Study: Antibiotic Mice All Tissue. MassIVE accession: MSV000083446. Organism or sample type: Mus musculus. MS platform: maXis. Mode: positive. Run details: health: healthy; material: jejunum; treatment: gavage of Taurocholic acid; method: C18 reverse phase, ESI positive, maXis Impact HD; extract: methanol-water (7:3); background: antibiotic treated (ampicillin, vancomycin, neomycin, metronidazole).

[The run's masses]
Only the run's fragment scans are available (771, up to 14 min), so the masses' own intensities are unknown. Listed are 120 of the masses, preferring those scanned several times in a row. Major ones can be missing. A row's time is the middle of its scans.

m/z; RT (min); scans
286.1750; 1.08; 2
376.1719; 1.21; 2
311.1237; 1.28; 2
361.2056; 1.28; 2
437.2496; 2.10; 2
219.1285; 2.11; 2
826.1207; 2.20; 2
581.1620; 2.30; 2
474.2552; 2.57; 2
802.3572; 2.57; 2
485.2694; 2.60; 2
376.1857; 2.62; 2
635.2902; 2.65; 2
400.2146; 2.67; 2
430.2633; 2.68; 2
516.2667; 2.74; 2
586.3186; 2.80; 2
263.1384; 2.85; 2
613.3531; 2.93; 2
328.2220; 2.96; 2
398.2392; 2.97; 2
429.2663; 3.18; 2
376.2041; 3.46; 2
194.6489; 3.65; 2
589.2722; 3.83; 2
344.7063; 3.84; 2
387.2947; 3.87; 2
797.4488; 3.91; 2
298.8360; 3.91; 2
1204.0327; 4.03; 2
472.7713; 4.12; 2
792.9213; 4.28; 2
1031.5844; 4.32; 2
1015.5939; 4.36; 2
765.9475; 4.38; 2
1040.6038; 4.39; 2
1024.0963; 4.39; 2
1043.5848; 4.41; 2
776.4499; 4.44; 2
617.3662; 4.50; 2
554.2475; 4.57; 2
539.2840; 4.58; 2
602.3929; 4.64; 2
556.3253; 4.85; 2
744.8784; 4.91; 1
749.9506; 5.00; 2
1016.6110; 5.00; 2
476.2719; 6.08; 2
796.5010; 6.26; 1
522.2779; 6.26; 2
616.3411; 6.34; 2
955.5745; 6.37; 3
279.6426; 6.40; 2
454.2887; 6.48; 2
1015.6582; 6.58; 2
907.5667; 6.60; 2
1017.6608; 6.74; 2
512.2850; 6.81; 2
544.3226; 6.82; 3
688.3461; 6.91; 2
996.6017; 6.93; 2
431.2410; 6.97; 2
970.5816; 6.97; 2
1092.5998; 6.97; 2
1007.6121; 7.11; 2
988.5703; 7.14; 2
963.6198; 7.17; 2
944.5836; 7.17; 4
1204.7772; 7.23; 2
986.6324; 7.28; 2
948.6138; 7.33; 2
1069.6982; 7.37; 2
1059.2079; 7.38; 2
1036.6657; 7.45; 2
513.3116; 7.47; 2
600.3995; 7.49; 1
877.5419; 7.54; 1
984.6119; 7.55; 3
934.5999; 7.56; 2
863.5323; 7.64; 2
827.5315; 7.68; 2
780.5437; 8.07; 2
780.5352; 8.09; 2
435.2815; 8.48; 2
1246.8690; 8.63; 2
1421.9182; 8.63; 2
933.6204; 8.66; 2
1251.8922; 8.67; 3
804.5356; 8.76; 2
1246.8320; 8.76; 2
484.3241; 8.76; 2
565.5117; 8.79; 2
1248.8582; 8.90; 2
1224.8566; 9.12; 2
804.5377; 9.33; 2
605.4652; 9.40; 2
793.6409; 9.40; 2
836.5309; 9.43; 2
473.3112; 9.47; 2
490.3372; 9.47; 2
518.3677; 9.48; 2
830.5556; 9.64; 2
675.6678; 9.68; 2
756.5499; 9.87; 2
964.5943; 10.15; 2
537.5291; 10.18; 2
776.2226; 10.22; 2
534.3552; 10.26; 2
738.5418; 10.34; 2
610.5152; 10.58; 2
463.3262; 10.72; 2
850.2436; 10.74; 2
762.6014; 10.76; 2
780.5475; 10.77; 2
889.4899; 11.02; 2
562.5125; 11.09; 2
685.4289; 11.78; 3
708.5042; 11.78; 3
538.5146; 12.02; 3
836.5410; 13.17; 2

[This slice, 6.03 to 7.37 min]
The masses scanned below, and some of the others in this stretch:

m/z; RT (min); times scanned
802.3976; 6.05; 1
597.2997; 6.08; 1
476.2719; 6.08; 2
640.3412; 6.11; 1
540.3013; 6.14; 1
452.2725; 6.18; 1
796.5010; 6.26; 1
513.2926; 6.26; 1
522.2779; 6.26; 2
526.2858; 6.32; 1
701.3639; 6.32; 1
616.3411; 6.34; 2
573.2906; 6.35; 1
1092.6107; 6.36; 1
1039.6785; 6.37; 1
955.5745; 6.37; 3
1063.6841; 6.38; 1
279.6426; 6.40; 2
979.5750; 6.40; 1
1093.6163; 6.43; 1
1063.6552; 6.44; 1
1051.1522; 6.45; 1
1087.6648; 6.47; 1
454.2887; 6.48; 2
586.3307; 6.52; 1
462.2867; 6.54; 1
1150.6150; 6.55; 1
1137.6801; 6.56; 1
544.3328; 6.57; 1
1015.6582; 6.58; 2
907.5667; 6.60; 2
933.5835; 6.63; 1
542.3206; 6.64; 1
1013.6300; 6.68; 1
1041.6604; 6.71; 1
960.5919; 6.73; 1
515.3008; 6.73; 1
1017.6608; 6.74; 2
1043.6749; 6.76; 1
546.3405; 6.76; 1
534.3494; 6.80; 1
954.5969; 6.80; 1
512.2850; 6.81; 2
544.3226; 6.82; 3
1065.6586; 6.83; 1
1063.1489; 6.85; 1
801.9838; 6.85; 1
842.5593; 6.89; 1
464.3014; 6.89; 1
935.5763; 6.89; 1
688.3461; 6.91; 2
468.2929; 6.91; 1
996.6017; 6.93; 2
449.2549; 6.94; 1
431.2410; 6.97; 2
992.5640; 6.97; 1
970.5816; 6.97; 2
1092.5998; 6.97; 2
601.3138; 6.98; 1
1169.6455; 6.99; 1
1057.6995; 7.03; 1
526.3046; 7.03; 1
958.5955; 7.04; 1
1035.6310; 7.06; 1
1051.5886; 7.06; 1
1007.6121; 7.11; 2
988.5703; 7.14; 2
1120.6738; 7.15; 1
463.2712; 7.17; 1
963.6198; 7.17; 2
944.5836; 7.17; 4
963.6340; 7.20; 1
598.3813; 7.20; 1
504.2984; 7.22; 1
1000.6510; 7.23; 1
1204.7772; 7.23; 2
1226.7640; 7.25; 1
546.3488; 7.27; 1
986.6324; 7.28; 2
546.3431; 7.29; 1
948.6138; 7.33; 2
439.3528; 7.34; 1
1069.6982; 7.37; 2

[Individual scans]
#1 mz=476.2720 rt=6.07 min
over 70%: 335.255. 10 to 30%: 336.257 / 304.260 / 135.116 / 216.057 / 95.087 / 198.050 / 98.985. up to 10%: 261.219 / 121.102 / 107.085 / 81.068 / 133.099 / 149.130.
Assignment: Precursor loses C2H8NO4P to 335.255. By mass alone: 135.116 C10H15+, 107.085 C8H11+. Formula candidates: C21H44NNaO7P+, score 0.30.

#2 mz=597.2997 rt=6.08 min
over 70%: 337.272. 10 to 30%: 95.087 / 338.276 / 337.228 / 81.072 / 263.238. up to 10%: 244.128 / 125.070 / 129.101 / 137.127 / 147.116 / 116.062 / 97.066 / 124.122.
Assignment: Tentatively the lipid LPI 18:2 (C27H49O12P, [M+H]+). A better scan would help confirm this. Confidence 0.60.
Annotated peaks:
- 97.066 C6H9O+
- 147.116 C11H15+
- 337.272 C21H37O3+

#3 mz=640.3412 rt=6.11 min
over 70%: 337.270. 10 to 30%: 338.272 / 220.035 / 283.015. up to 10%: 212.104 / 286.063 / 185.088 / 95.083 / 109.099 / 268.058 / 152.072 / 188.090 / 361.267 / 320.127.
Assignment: C29H55NO12P+; most likely C29H54NO12P as [M+H]+. No structure assigned. Confidence 0.92.
Annotated peaks:
- 212.104 C7H19NO4P+
- 220.035 C7H11NO5P+
- 283.015 C15H8O4P+
- 337.270 C21H37O3+
Ranked candidates for C29H54NO12P [M+H]+:
- CCCCCC=CCC=CCCCCCCCC(=O)OC(CO)COP(=O)(O)OCCNCC1(O)OCC(O)C(O)C1O: 0.19
- CCCCCC=CCC=CCCCCCCCC(=O)OCC(O)COP(=O)(O)OCCNCC1(O)OCC(O)C(O)C1O: 0.18
- none of these: 0.63

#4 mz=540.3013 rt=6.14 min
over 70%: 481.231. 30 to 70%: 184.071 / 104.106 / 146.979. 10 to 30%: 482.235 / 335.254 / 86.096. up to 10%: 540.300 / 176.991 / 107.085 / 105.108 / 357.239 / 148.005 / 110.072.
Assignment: Probably LPC 18:3, C26H48NO7P, as [M+Na]+. Confidence 0.88.
Annotated peaks:
- 86.096 C5H12N+
- 104.106 C5H14NO+
- 107.085 C8H11+
- 176.991 C3H7NaO5P+
- 335.254 C19H36NaO3+
- 481.231 C23H39NaO7P+ (C3H9N lost)
- 540.300 C26H48NNaO7P+ precursor

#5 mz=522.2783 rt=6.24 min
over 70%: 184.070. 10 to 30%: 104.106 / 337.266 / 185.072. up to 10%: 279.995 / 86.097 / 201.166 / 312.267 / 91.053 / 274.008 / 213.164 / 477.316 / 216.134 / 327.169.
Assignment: Tentative composition C24H45NO9P+. A better scan would help confirm this.

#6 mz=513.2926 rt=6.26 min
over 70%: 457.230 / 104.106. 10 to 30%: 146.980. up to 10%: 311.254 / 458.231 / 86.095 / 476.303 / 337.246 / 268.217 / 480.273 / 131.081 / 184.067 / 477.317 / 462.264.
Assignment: Precursor loses C4H8 to 457.230. By mass alone: 104.106 C5H14NO+. Possible markers: 104.106 (choline).

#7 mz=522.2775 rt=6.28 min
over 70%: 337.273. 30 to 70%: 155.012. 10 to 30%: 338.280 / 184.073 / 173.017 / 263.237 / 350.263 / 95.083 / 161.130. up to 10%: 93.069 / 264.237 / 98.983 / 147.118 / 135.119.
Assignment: Tentative composition C24H45NO9P+. A better scan would help confirm this. Confidence 0.67.
Annotated peaks:
- 93.069 C7H9+
- 98.983 H4O4P+
- 184.073 C5H15NO4P+
- 263.237 C18H31O+
- 337.273 C21H37O3+ (C3H8NO6P lost)
- 338.280 C17H41NO3P+ (C7H4O6 lost)

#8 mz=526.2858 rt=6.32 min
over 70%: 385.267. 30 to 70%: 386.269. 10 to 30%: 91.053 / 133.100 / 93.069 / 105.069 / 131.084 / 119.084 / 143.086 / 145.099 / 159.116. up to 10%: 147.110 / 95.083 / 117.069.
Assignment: Precursor loses C2H8NO4P to 385.267. By mass alone: 159.116 C12H15+, 143.086 C11H11+, 105.069 C8H9+.

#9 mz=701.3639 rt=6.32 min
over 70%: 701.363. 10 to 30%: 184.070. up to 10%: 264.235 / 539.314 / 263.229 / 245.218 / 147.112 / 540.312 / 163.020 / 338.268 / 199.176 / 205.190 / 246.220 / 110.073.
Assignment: Precursor loses C6H10O5 to 539.314. By mass alone: 147.112 C6H15N2O2+.

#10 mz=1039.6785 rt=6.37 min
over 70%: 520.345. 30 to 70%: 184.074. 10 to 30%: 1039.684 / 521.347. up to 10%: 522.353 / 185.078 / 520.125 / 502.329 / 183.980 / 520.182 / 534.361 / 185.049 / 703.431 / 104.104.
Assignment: Tentative composition C52H101N2O14P2+. A better scan would help confirm this. Much of the strong signal is not assigned to this ion.

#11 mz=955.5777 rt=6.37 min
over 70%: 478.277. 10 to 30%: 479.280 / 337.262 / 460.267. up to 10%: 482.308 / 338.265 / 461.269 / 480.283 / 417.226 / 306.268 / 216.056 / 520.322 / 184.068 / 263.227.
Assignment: Tentative composition C46H89N2O14P2+. A better scan would help confirm this. Confidence 0.81.

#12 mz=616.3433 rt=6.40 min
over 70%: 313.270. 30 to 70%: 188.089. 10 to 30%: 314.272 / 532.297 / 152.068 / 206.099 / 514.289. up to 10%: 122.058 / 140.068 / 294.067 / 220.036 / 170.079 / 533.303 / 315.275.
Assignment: Composition C27H55NO12P+; not identified further. Much of the strong signal is not assigned to this ion.

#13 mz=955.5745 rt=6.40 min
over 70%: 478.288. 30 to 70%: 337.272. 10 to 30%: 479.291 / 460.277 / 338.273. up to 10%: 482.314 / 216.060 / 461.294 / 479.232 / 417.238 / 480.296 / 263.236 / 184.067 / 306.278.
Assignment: Tentative composition C46H89N2O14P2+. Confidence 0.82.
Annotated peaks:
- 337.272 C21H37O3+

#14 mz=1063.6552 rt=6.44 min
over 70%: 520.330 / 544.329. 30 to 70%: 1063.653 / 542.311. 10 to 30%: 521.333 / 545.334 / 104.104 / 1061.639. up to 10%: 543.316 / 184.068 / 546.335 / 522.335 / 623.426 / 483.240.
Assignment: Tentative composition C52H100N2NaO14P2+. What was isolated is the M+2 isotope of that ion.

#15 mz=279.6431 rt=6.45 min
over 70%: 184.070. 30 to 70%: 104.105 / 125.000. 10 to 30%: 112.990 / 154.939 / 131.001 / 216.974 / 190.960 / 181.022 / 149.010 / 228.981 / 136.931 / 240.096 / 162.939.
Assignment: Unknown.

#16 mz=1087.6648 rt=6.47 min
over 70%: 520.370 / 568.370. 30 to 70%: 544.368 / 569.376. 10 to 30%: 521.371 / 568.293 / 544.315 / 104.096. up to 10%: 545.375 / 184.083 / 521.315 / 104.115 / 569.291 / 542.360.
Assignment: Tentative composition C56H101N2O14P2+. A better scan would help confirm this. Much of the strong signal is not assigned to this ion.

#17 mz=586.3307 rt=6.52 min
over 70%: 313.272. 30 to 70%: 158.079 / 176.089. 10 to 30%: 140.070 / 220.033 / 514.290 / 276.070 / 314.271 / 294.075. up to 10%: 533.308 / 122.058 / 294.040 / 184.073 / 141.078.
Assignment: C26H53NO11P+; most likely C26H52NO11P as [M+H]+. No structure assigned. Confidence 0.74.
Annotated peaks:
- 140.070 C7H10NO2+
- 184.073 C5H15NO4P+
- 276.070 C10H14NO8+
- 313.272 C19H37O3+
- 514.290 C26H45NO7P+
- 533.308 C23H50O11P+ (C3H3N lost)

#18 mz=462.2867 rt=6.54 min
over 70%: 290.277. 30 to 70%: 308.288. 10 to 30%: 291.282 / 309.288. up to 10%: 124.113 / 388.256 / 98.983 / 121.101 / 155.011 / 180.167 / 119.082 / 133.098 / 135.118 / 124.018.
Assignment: By mass alone: 124.113 C8H14N+, 121.101 C9H13+.

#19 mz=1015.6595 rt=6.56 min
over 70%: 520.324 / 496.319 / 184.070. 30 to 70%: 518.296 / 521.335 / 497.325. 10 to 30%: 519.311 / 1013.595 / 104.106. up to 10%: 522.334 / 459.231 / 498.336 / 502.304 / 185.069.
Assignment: Tentative composition C48H100N2NaO14P2+. What was isolated is the M+2 isotope of that ion. Confidence 0.54.

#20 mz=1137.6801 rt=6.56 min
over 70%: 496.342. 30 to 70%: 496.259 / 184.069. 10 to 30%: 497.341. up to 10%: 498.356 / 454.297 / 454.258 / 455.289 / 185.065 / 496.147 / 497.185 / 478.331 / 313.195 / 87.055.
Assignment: Tentative composition C60H101N2O14P2+. What was isolated is the M+2 isotope of that ion. Confidence 0.69.

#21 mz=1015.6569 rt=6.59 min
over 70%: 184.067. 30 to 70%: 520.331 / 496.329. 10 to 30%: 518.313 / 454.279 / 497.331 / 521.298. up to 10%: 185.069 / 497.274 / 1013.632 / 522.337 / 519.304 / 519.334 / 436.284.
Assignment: Tentative composition C48H100N2NaO14P2+. What was isolated is the M+2 isotope of that ion.

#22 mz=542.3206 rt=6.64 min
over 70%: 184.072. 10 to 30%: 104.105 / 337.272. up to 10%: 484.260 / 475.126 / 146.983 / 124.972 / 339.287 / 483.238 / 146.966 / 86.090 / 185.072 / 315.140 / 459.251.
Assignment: Probably LPC 20:5, C28H48NO7P, as [M+H]+. Confidence 0.74.
Annotated peaks:
- 146.983 C4H4O4P+
- 184.072 C5H15NO4P+
- 337.272 C21H37O3+
- 339.287 C21H39O3+
- 459.251 C23H40O7P+ (C5H9N lost)

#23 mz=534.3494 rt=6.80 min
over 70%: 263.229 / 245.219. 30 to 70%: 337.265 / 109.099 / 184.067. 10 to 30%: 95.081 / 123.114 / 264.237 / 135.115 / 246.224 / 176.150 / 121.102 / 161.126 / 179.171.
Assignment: Tentative composition C25H54NNaO7P+. This ion alone may not settle the call. Much of the strong signal is not assigned to this ion.

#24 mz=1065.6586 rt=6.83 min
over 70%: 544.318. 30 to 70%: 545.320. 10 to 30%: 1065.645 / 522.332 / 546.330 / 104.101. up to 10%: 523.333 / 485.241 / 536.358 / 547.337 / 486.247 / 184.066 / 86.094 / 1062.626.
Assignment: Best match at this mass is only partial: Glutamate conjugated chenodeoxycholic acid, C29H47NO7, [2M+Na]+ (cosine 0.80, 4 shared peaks).

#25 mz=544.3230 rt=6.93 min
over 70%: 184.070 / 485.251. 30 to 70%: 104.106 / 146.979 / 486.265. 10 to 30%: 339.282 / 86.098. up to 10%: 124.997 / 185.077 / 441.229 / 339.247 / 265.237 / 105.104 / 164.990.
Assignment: Precursor loses C3H9N to 485.251. By mass alone: 104.106 C5H14NO+. Possible markers: 104.106 (choline).

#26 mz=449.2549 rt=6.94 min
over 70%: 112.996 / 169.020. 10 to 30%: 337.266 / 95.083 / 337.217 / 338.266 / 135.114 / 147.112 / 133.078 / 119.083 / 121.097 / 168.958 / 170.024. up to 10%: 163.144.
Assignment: By mass alone: 121.097 C4H13N2O2+.

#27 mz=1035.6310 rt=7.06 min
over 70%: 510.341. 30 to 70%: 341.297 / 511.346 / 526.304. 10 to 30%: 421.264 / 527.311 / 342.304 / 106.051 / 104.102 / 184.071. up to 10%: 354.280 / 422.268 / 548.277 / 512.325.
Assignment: Tentatively the lipid LPC 18:3 (C26H48NO7P, [2M+H]+). This ion alone may not settle the call. Confidence 0.59.
Annotated peaks:
- 106.051 C6H6N2+•

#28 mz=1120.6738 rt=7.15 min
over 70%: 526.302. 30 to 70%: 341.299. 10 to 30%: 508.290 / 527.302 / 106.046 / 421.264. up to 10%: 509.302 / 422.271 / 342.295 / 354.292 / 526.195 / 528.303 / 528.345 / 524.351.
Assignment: Composition C52H104N3O18P2+; not identified further. This ion alone may not settle the call. Much of the strong signal is not assigned to this ion.

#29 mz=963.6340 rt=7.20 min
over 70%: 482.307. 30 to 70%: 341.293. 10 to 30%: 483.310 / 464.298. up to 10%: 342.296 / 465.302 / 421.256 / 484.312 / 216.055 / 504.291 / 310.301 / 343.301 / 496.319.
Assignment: Tentative composition C46H97N2O14P2+. A better scan would help confirm this. Confidence 0.79.
Annotated peaks:
- 341.293 C23H37N2+
- 464.298 C26H42NO6+

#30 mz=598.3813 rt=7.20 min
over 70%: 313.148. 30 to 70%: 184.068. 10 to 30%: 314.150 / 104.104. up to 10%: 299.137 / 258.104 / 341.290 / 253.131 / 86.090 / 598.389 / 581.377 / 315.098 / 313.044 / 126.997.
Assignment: Tentative composition C32H57NO7P+.

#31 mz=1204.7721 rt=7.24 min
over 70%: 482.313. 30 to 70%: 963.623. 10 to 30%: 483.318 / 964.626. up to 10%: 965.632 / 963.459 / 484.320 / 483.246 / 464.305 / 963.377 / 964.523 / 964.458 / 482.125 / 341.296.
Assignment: Tentatively the lipid PC 21:1;O (C29H56NO9P, [2M+NH4]+). This ion alone may not settle the call. Confidence 0.63.

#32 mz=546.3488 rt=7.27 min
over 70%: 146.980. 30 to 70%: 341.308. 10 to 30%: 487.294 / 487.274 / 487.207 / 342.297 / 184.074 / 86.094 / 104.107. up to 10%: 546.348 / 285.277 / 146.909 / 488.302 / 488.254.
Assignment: Composition C26H54NNaO7P+; not identified further. A better scan would help confirm this.

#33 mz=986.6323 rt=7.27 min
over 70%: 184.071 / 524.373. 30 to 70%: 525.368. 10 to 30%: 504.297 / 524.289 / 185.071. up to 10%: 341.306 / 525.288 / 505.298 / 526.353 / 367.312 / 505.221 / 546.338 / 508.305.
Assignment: Tentative composition C46H96N2NaO14P2+. What was isolated is the M+1 isotope of that ion. Confidence 0.59.

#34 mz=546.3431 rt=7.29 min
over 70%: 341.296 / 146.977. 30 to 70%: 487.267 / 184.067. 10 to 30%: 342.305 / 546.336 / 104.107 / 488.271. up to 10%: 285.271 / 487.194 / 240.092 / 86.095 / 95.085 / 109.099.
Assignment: Precursor loses C3H9N to 487.267. By mass alone: 104.107 C5H14NO+, 86.095 C5H12N+. Possible markers: 104.107 (choline).

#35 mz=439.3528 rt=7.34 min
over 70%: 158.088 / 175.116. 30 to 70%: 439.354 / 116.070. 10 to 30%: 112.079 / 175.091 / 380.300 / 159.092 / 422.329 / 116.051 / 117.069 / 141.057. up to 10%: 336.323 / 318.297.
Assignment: By mass alone: 116.070 C5H10NO2+.

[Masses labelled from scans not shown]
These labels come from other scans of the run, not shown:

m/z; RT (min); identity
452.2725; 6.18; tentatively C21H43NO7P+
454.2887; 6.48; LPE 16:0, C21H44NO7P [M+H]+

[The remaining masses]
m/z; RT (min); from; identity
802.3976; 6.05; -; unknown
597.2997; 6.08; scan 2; tentatively LPI 18:2, C27H49O12P [M+H]+
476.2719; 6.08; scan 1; unknown
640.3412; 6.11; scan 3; probably C29H54NO12P [M+H]+
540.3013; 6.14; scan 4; likely LPC 18:3, C26H48NO7P [M+Na]+
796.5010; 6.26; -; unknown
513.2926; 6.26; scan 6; unknown
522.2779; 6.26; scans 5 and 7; tentatively C24H45NO9P+
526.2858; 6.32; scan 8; unknown
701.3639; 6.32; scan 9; unknown
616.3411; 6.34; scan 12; probably C27H55NO12P+ (the spectrum may be mixed)
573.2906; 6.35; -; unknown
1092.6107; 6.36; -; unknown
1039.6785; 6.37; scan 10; tentatively C52H101N2O14P2+ (the spectrum may be mixed)
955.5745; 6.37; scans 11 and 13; tentatively C46H89N2O14P2+
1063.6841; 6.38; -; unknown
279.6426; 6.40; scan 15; unknown
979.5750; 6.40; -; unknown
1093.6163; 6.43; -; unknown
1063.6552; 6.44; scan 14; perhaps an isotope peak of C52H100N2NaO14P2+
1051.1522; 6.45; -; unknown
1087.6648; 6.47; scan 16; tentatively C56H101N2O14P2+ (the spectrum may be mixed)
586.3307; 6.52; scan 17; probably C26H52NO11P [M+H]+
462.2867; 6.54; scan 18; unknown
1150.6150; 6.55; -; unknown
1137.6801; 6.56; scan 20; perhaps an isotope peak of C60H101N2O14P2+
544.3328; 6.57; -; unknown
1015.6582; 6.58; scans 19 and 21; perhaps an isotope peak of C48H100N2NaO14P2+
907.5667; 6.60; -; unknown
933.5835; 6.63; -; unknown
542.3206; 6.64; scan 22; likely LPC 20:5, C28H48NO7P [M+H]+
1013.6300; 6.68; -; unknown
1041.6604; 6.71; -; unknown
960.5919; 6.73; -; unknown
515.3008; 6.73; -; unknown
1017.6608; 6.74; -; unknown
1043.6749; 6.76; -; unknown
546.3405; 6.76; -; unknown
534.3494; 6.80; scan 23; tentatively C25H54NNaO7P+ (the spectrum may be mixed)
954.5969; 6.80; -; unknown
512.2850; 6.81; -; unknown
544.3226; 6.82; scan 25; unknown
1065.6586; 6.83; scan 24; unknown
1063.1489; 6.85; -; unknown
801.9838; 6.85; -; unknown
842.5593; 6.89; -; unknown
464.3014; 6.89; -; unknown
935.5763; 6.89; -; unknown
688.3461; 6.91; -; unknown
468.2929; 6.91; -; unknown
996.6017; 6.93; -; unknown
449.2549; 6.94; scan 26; unknown
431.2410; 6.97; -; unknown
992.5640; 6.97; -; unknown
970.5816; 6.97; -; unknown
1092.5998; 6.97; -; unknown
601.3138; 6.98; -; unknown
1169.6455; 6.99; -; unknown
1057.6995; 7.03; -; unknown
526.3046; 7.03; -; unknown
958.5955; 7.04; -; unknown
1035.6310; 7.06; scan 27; tentatively LPC 18:3, C26H48NO7P [2M+H]+
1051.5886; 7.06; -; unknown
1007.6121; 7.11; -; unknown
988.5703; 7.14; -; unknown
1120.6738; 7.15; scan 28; probably C52H104N3O18P2+ (the spectrum may be mixed)
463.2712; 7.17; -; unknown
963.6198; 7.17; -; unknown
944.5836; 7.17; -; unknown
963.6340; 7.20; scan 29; tentatively C46H97N2O14P2+
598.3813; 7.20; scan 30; tentatively C32H57NO7P+
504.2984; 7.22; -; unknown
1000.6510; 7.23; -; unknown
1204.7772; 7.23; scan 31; tentatively PC 21:1;O, C29H56NO9P [2M+NH4]+
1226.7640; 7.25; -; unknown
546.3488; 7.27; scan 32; probably C26H54NNaO7P+
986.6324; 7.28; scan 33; perhaps an isotope peak of C46H96N2NaO14P2+
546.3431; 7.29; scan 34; unknown
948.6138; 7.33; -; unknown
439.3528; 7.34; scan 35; unknown
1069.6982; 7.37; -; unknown